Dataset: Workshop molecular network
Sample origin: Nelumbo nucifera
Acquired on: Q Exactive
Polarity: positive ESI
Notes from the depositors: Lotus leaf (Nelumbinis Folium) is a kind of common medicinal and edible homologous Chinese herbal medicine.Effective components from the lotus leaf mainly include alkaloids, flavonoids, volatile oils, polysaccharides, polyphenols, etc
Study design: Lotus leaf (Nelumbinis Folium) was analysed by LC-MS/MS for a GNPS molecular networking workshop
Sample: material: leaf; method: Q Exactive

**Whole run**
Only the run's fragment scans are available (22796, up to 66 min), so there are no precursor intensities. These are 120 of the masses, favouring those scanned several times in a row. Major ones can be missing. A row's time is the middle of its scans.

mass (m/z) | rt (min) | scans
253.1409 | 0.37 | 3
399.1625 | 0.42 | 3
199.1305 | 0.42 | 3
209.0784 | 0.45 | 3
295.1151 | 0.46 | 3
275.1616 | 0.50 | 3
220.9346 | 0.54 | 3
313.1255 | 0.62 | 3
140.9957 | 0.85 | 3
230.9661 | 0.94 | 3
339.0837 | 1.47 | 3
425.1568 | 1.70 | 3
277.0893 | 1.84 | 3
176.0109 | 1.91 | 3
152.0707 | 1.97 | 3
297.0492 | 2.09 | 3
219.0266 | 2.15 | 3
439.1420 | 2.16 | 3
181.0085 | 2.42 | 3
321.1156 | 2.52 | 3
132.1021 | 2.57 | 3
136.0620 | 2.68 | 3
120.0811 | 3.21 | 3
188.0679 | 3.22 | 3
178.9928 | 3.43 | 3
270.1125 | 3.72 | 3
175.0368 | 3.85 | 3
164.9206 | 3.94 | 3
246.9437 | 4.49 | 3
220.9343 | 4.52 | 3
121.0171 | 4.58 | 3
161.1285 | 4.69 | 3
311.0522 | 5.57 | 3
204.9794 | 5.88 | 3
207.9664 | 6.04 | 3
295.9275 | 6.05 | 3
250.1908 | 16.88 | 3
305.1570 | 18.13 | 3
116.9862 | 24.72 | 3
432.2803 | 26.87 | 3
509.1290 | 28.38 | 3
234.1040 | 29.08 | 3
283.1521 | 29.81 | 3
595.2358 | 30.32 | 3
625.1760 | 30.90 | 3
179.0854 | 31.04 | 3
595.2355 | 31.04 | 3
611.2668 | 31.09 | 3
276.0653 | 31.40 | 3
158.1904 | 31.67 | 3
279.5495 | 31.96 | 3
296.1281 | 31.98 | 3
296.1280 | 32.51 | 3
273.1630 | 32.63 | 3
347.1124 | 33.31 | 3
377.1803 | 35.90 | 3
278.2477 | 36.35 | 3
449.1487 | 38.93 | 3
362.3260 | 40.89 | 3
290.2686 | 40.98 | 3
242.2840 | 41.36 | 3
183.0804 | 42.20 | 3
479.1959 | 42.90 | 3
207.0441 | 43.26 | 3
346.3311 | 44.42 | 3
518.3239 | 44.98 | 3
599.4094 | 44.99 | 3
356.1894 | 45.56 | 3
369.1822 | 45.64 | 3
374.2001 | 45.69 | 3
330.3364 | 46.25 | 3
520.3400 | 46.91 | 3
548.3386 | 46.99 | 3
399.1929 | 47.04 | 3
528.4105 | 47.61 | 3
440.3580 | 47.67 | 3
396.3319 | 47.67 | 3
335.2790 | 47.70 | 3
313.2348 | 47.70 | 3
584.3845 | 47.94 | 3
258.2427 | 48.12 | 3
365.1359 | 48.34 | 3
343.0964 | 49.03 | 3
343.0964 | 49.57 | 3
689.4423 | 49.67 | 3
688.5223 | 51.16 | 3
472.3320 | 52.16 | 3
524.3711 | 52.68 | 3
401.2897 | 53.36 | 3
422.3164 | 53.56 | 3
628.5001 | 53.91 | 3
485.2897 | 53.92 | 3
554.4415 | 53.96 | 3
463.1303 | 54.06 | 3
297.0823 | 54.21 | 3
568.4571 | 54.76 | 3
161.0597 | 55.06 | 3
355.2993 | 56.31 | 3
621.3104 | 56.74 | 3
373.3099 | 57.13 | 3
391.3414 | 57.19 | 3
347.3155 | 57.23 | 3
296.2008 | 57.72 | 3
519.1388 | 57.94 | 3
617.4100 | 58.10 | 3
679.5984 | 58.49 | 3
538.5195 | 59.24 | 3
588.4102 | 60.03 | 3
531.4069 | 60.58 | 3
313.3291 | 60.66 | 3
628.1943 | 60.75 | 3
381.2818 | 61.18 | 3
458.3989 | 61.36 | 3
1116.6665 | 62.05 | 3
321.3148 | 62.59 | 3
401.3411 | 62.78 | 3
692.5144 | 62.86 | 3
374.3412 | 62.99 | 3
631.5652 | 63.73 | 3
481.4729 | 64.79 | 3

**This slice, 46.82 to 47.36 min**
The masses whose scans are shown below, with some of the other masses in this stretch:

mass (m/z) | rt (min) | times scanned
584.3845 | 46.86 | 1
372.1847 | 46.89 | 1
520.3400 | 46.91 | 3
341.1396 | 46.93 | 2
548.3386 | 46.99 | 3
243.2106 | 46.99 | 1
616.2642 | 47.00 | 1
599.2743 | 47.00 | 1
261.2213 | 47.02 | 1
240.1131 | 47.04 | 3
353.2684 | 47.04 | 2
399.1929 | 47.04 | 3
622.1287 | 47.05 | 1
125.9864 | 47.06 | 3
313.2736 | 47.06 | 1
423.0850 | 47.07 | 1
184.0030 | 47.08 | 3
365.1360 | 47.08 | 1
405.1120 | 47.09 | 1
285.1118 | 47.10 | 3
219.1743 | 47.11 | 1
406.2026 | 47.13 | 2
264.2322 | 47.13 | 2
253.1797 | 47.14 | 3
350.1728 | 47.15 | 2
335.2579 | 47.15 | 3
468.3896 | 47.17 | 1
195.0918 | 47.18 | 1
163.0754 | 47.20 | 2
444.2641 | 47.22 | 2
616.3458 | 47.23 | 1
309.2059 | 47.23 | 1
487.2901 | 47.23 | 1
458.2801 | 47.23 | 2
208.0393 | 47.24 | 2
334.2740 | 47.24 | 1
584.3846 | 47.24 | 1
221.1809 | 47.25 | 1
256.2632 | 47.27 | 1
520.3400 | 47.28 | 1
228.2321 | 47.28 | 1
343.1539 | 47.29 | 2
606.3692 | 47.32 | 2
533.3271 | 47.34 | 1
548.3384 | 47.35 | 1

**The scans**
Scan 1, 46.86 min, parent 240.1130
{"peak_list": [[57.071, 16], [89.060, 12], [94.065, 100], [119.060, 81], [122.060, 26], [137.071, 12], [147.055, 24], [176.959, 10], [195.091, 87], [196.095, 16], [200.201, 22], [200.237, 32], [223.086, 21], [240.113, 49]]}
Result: Ion C14H14N3O+, likely [M+H]+ of C14H13N3O; structure open.
Fragment ions: 240.113 = precursor; 223.086 = C14H11N2O+ loss of NH3; 195.091 = C13H11N2+ loss of CH3NO; 147.055 = C8H7N2O+ loss of C6H7N; 137.071 = C7H9N2O+; 122.060 = C7H8NO+; 119.060 = C7H7N2+; 94.065 = C6H8N+; 57.071 = C4H9+

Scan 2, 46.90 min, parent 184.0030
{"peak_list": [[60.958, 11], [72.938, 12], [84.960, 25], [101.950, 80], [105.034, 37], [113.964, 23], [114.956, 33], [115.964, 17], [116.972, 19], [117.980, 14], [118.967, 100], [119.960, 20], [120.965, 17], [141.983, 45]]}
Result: Reads as inorganic or metal-containing ion.

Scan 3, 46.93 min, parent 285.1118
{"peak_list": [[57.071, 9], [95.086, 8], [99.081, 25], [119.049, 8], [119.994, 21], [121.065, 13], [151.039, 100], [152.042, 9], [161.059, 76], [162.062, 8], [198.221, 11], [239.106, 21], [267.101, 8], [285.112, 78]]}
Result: Ion C17H17O4+, likely [M+H]+ of C17H16O4; structure open.
Fragment ions: 285.112 = precursor; 239.106 = C16H15O2+ loss of CH2O2; 161.059 = C10H9O2+; 151.039 = C8H7O3+; 121.065 = C8H9O+; 119.049 = C8H7O+; 99.081 = C6H11O+; 95.086 = C7H11+; 57.071 = C4H9+

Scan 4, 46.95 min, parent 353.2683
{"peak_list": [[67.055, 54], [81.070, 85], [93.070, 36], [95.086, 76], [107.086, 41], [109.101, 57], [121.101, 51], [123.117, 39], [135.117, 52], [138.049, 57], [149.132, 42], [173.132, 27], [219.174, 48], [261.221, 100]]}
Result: [M+H]+ of MG 18:3, C21H36O4.
Fragment ions: 261.221 = C18H29O+ loss of C3H8O3; 219.174 = C15H23O+; 173.132 = C13H17+; 149.132 = C11H17+; 135.117 = C10H15+; 123.117 = C9H15+; 121.101 = C9H13+; 109.101 = C8H13+; 107.086 = C8H11+; 95.086 = C7H11+; 93.070 = C7H9+; 81.070 = C6H9+; 67.055 = C5H7+

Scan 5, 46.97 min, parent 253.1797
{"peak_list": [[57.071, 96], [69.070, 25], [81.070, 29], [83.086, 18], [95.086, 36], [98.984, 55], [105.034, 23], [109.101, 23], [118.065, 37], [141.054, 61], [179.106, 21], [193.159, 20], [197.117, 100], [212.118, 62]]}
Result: Ion C15H25O3+, likely [M+H]+ of C15H24O3; structure open.
Fragment ions: 197.117 = C11H17O3+ loss of C4H8; 193.159 = C13H21O+ loss of C2H4O2; 179.106 = C11H15O2+ loss of C4H10O; 141.054 = C7H9O3+; 109.101 = C8H13+; 105.034 = C7H5O+; 95.086 = C7H11+; 83.086 = C6H11+; 81.070 = C6H9+; 69.070 = C5H9+; 57.071 = C4H9+

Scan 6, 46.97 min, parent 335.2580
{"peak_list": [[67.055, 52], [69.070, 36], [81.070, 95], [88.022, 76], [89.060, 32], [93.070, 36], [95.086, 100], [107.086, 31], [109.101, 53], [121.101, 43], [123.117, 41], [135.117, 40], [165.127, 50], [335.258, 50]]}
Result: Fragments with one fitting formula: 165.127 C11H17O+, 135.117 C10H15+, 123.117 C9H15+, 121.101 C9H13+, 109.101 C8H13+, 107.086 C8H11+, 95.086 C7H11+, 93.070 C7H9+, 89.060 C4H9O2+, 81.070 C6H9+, 69.070 C5H9+. Commonly read as 89.060 (polyethylene glycol unit), though other structures fit.

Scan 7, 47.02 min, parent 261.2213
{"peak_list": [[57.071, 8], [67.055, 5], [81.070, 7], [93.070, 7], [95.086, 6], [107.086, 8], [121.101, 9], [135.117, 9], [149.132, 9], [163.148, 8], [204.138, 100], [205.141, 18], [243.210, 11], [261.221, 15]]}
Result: The ion is C18H29O+. Some main peaks are unassigned, so the spectrum may be mixed.

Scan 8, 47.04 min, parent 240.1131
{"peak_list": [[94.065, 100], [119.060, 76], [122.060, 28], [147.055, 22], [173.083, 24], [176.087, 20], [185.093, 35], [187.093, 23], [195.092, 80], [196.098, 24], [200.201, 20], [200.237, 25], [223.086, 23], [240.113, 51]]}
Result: Ion C14H14N3O+, likely [M+H]+ of C14H13N3O; structure open.
Fragment ions: 240.113 = precursor; 223.086 = C14H11N2O+ loss of NH3; 195.092 = C13H11N2+ loss of CH3NO; 173.083 = C11H11NO+•; 147.055 = C8H7N2O+ loss of C6H7N; 122.060 = C7H8NO+; 119.060 = C7H7N2+; 94.065 = C6H8N+

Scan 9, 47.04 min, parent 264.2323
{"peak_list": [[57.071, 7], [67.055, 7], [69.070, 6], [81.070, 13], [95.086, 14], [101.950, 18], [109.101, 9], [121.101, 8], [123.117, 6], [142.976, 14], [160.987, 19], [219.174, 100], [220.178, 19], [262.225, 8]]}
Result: The ion is C17H30NO+. Class: Benzene and substituted derivatives.
Fragment ions: 219.174 = C15H23O+ loss of C2H7N; 123.117 = C9H15+; 121.101 = C9H13+; 109.101 = C8H13+; 95.086 = C7H11+; 81.070 = C6H9+; 69.070 = C5H9+; 67.055 = C5H7+; 57.071 = C4H9+

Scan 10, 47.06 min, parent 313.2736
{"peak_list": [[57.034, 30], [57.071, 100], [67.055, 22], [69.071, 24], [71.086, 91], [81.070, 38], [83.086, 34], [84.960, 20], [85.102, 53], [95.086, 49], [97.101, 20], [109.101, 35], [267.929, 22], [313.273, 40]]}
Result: Probably MG 16:0, C19H38O4, as [M+H-H2O]+.
Fragment ions: 313.273 = precursor; 109.101 = C8H13+; 97.101 = C7H13+; 95.086 = C7H11+; 85.102 = C6H13+; 83.086 = C6H11+; 81.070 = C6H9+; 71.086 = C5H11+; 69.071 = C5H9+; 67.055 = C5H7+; 57.071 = C4H9+; 57.034 = C3H5O+

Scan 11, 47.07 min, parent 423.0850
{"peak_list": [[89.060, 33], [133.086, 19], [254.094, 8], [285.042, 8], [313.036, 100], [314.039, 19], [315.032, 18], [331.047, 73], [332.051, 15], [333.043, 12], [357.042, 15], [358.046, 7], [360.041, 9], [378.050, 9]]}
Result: Fragments with one fitting formula: 133.086 C6H13O3+, 89.060 C4H9O2+. Commonly read as 133.086 (polyethylene glycol unit), 89.060 (polyethylene glycol unit), though other structures fit.

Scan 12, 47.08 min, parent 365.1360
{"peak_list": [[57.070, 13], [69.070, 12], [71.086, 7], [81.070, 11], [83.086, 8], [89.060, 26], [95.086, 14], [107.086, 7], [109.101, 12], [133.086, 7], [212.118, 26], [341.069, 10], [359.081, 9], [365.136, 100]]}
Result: Tentative composition C20H22NaO5+.
Fragment ions: 365.136 = precursor; 212.118 = C13H17NaO+•; 109.101 = C8H13+; 107.086 = C8H11+; 95.086 = C7H11+; 83.086 = C6H11+; 81.070 = C6H9+; 71.086 = C5H11+; 69.070 = C5H9+; 57.070 = C4H9+

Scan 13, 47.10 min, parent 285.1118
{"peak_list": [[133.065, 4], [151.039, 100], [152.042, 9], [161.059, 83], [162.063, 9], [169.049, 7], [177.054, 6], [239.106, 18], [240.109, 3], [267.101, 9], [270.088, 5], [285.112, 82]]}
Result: Ion C17H17O4+, likely [M+H]+ of C17H16O4; structure open.
Fragment ions: 285.112 = precursor; 267.101 = C17H15O3+ loss of H2O; 239.106 = C16H15O2+ loss of CH2O2; 177.054 = C10H9O3+; 169.049 = C8H9O4+; 161.059 = C10H9O2+; 151.039 = C8H7O3+

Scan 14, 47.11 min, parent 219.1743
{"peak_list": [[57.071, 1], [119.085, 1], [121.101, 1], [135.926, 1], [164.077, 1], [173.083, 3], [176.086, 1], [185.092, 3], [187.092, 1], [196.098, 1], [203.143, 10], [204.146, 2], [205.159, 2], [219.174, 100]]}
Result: The ion is C15H23O+.
Possible structures for C15H22O [M+H]+ (probability): C=C(C)C1(CCC=C=O)CCC(C)=CC1C, p=0.14; [(2R,3R,4R)-3-methoxy-4,5-dimethylhex-5-en-2-yl]benzene, C=C(C)C(C)C(OC)C(C)c1ccccc1, p=0.09; Turmerone, CC(C)=CC(=O)CC(C)C1=CCC(C)=CC1, p=0.08; Curlone, C=C1C=CC(C(C)CC(=O)C=C(C)C)CC1, p=0.04; something else, p=0.65
Fragment ions: 219.174 = precursor; 205.159 = C14H21O+ loss of CH2; 203.143 = C14H19O+ loss of CH4; 121.101 = C9H13+ loss of C6H10O; 119.085 = C9H11+; 57.071 = C4H9+

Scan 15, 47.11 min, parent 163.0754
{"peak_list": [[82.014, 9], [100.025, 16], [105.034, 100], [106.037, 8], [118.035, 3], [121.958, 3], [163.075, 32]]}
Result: The ion is C10H11O2+.
Fragment ions: 163.075 = precursor; 105.034 = C7H5O+ loss of C3H6O

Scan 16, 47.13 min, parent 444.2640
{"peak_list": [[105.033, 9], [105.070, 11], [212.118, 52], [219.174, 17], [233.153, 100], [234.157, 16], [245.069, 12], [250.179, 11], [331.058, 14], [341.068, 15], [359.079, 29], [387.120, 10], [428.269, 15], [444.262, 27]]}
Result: Fragments with one fitting formula: 105.070 C8H9+.

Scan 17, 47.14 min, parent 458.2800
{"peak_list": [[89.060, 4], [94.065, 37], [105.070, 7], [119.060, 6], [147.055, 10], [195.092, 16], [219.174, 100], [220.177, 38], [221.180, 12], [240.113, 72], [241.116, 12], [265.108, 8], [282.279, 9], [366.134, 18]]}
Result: Fragments with one fitting formula: 119.060 C7H7N2+, 105.070 C8H9+, 94.065 C6H8N+.

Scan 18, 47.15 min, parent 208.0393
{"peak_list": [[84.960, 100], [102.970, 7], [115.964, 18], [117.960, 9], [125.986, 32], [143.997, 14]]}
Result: Reads as calcium adduct ion (CaC7H10N3O2+). This scan alone may not settle the call.

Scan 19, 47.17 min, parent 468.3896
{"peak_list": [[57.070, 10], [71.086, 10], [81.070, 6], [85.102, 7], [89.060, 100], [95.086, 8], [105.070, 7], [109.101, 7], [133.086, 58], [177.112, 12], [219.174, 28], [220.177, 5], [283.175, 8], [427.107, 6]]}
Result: Ion C24H54NO7+, likely [M+NH4]+ of C24H50O7; structure open.
Possible structures for C24H50O7 [M+NH4]+ (probability): Hexaethylene glycol monododecyl ether, CCCCCCCCCCCCOCCOCCOCCOCCOCCOCCO, p=0.31; something else, p=0.69
Fragment ions: 283.175 = C12H27O7+; 219.174 = C15H23O+; 109.101 = C8H13+; 105.070 = C8H9+; 95.086 = C7H11+; 85.102 = C6H13+; 81.070 = C6H9+; 71.086 = C5H11+; 57.070 = C4H9+

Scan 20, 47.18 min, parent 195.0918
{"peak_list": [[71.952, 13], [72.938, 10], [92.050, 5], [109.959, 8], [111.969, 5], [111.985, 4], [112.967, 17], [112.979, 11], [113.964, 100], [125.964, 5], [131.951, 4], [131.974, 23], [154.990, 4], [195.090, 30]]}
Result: Reads as inorganic or metal-containing ion.

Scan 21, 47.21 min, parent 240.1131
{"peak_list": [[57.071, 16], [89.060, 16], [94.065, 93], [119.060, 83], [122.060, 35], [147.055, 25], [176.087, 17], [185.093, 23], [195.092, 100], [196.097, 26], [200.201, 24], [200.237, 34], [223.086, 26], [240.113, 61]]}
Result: Ion C14H14N3O+, likely [M+H]+ of C14H13N3O; structure open.
Fragment ions: 240.113 = precursor; 223.086 = C14H11N2O+ loss of NH3; 195.092 = C13H11N2+ loss of CH3NO; 147.055 = C8H7N2O+ loss of C6H7N; 122.060 = C7H8NO+; 119.060 = C7H7N2+; 94.065 = C6H8N+; 57.071 = C4H9+

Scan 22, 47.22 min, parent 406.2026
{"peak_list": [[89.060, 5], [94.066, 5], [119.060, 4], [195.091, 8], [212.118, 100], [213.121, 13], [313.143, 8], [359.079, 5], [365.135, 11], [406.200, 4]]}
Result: The ion is C26H24N5+. Class: Benzene and substituted derivatives.
Fragment ions: 406.200 = precursor; 212.118 = C13H14N3+; 195.091 = C13H11N2+; 119.060 = C7H7N2+; 94.066 = C6H8N+

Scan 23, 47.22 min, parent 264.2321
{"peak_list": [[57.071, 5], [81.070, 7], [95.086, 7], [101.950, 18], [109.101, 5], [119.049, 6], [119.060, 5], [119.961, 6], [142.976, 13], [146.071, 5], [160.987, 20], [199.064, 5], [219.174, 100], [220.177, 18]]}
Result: The ion is C17H30NO+. Class: Benzene and substituted derivatives.
Fragment ions: 219.174 = C15H23O+ loss of C2H7N; 119.049 = C8H7O+; 109.101 = C8H13+; 95.086 = C7H11+; 81.070 = C6H9+; 57.071 = C4H9+

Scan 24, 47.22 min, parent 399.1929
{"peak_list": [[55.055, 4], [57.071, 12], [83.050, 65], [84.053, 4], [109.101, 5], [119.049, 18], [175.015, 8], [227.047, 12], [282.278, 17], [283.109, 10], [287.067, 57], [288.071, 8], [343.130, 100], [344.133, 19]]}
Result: Ranked ion formulas (unconfirmed): C20H32O6P+, score 0.31. Precursor loses C4H8 to 343.130. Fragments with one fitting formula: 83.050 C5H7O+.

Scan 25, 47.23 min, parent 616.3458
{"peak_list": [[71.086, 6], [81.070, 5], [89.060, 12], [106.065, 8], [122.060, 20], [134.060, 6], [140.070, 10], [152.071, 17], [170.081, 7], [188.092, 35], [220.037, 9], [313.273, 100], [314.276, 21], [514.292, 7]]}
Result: Ion C27H55NO12P+, likely [M+H]+ of C27H54NO12P; structure open. Class: Glycerophospholipids.
Possible structures for C27H54NO12P [M+H]+ (probability): CCCCCCCCCCCCCCCC(=O)OCC(O)COP(=O)(O)OCCNCC1(O)OCC(O)C(O)C1O, p=0.24; CCCCCCCCCCCCCCCC(=O)OC(CO)COP(=O)(O)OCCNCC1(O)OCC(O)C(O)C1O, p=0.09; something else, p=0.67
Fragment ions: 514.292 = C26H45NO7P+; 313.273 = C19H37O3+; 220.037 = C7H11NO5P+; 188.092 = C8H14NO4+; 170.081 = C8H12NO3+; 152.071 = C8H10NO2+; 140.070 = C7H10NO2+; 134.060 = C8H8NO+; 122.060 = C7H8NO+; 106.065 = C7H8N+; 89.060 = C4H9O2+; 81.070 = C6H9+; 71.086 = C5H11+

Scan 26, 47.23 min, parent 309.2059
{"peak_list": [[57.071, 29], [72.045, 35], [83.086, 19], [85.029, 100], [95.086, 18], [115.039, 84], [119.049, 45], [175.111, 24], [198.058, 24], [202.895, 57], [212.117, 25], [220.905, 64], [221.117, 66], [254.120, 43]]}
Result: Fragments with one fitting formula: 115.039 C5H7O3+, 95.086 C7H11+, 85.029 C4H5O2+, 83.086 C6H11+, 72.045 C3H6NO+.

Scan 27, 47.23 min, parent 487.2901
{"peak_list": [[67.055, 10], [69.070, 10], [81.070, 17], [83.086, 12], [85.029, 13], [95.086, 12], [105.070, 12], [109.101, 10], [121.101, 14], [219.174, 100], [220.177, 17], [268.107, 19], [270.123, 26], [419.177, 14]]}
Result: Tentative composition C25H43O9+.
Fragment ions: 219.174 = C15H23O+; 121.101 = C9H13+; 109.101 = C8H13+; 105.070 = C8H9+; 95.086 = C7H11+; 85.029 = C4H5O2+; 83.086 = C6H11+; 81.070 = C6H9+; 69.070 = C5H9+; 67.055 = C5H7+

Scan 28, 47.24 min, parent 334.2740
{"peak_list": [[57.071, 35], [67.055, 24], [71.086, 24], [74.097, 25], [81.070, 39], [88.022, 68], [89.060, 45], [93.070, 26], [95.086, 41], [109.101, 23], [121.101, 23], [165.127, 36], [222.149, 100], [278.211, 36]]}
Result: Tentative composition C21H36NO2+.
Possible structures for C21H32O2 [M+NH4]+ (probability): pregnenolone, CC(=O)C1CCC2C3CC=C4CC(O)CCC4(C)C3CCC12C, p=0.10; something else, p=0.90
Fragment ions: 278.211 = C17H28NO2+ loss of C4H8; 222.149 = C13H20NO2+; 165.127 = C11H17O+; 121.101 = C9H13+; 109.101 = C8H13+; 95.086 = C7H11+; 93.070 = C7H9+; 81.070 = C6H9+; 74.097 = C4H12N+; 71.086 = C5H11+; 67.055 = C5H7+; 57.071 = C4H9+

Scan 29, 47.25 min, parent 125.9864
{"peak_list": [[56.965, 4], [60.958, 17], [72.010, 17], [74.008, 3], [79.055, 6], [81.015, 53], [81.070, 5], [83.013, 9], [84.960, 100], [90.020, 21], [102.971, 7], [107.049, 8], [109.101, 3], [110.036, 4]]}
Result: No annotation.

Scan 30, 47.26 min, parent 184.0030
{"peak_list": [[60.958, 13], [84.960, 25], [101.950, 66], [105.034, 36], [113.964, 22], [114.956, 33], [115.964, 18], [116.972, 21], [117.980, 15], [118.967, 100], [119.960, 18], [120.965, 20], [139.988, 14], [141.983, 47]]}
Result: Reads as inorganic or metal-containing ion.

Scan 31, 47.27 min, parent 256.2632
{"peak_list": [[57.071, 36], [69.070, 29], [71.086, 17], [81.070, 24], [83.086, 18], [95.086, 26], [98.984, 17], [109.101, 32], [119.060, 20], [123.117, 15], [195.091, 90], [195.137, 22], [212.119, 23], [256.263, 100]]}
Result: Ion C16H34NO+, likely [M+H]+ of C16H33NO; structure open.

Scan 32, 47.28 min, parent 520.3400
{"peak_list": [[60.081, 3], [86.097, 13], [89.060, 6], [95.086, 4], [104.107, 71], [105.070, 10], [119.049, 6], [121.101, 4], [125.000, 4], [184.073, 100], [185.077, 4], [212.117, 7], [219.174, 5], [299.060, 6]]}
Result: LPC 18:2, C26H50NO7P, [M+H]+; lysophosphatidylcholine by its class-specific fragments. Double-bond position and branching are not determined.
Fragment ions: 219.174 = C15H23O+; 184.073 = C5H15NO4P+; 121.101 = C9H13+; 119.049 = C8H7O+; 105.070 = C8H9+; 104.107 = C5H14NO+; 95.086 = C7H11+; 86.097 = C5H12N+

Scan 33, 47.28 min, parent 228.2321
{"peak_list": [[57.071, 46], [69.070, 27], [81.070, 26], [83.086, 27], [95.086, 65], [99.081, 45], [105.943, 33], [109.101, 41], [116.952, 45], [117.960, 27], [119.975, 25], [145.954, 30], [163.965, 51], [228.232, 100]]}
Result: The ion is C14H30NO+.

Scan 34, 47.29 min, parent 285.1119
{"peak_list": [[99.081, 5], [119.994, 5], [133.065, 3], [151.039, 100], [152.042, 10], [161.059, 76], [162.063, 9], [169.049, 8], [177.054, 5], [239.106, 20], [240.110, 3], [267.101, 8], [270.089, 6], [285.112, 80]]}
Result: Ion C17H17O4+, likely [M+H]+ of C17H16O4; structure open.
Fragment ions: 285.112 = precursor; 267.101 = C17H15O3+ loss of H2O; 239.106 = C16H15O2+ loss of CH2O2; 177.054 = C10H9O3+; 169.049 = C8H9O4+; 161.059 = C10H9O2+; 151.039 = C8H7O3+; 99.081 = C6H11O+

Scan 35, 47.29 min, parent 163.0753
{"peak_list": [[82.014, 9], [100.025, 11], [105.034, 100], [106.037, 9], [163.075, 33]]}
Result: The ion is C10H11O2+.
Fragment ions: 163.075 = precursor; 105.034 = C7H5O+ loss of C3H6O

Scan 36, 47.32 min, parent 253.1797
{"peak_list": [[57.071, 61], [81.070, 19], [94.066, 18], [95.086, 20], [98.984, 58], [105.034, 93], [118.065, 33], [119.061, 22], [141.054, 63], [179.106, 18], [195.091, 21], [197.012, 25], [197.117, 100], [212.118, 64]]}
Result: Ion C15H25O3+, likely [M+H]+ of C15H24O3; structure open.
Fragment ions: 197.117 = C11H17O3+ loss of C4H8; 179.106 = C11H15O2+ loss of C4H10O; 141.054 = C7H9O3+; 105.034 = C7H5O+; 95.086 = C7H11+; 81.070 = C6H9+; 57.071 = C4H9+

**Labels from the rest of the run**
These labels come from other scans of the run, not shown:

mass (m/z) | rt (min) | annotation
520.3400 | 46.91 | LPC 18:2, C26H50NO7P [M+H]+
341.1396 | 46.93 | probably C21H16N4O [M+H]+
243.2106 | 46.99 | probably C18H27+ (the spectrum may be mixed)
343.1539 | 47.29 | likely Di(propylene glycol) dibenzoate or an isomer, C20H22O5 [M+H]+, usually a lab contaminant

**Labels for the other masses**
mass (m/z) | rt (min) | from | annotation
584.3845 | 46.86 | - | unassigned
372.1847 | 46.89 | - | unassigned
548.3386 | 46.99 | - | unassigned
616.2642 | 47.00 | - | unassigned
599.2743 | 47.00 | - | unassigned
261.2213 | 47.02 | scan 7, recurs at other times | probably C18H29O+ (the spectrum may be mixed) (perhaps background, or a peak's tail)
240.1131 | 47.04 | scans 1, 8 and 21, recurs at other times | probably C14H13N3O [M+H]+ (perhaps background, or a peak's tail)
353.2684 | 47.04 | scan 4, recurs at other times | MG 18:3, C21H36O4 [M+H]+ (perhaps background, or a peak's tail)
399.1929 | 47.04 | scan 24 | unassigned
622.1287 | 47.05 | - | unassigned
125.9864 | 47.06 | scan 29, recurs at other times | unassigned (perhaps background, or a peak's tail)
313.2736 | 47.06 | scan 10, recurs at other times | likely MG 16:0, C19H38O4 [M+H-H2O]+ (perhaps background, or a peak's tail)
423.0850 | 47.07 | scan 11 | unassigned
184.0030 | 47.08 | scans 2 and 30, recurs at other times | probably an inorganic or metal-containing ion (perhaps background, or a peak's tail)
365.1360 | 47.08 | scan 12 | tentatively C20H22NaO5+
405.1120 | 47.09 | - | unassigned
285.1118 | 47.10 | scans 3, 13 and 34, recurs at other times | probably C17H16O4 [M+H]+ (perhaps background, or a peak's tail)
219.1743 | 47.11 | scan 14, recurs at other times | C15H23O+ (perhaps background, or a peak's tail)
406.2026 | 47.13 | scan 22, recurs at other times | C26H24N5+ (perhaps background, or a peak's tail)
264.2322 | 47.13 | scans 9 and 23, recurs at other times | C17H30NO+ (perhaps background, or a peak's tail)
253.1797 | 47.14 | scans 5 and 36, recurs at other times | probably C15H24O3 [M+H]+ (perhaps background, or a peak's tail)
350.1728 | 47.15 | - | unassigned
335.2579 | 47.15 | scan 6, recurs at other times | unassigned (perhaps background, or a peak's tail)
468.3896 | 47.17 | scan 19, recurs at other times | probably C24H50O7 [M+NH4]+ (perhaps background, or a peak's tail)
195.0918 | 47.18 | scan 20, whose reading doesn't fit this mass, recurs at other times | unassigned (perhaps background, or a peak's tail)
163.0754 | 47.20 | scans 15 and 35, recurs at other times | C10H11O2+ (perhaps background, or a peak's tail)
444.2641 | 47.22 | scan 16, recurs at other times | unassigned (perhaps background, or a peak's tail)
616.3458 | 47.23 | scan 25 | probably C27H54NO12P [M+H]+
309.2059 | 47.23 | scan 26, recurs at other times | unassigned (perhaps background, or a peak's tail)
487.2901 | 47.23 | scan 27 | tentatively C25H43O9+
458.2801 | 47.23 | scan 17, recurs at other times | unassigned (perhaps background, or a peak's tail)
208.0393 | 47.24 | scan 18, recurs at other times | probably a calcium adduct ion (perhaps background, or a peak's tail)
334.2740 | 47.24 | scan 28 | tentatively C21H36NO2+
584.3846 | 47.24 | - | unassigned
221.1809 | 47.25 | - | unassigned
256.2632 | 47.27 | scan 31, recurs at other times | probably C16H33NO [M+H]+ (perhaps background, or a peak's tail)
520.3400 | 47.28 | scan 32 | LPC 18:2, C26H50NO7P [M+H]+
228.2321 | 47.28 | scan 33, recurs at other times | probably C14H30NO+ (perhaps background, or a peak's tail)
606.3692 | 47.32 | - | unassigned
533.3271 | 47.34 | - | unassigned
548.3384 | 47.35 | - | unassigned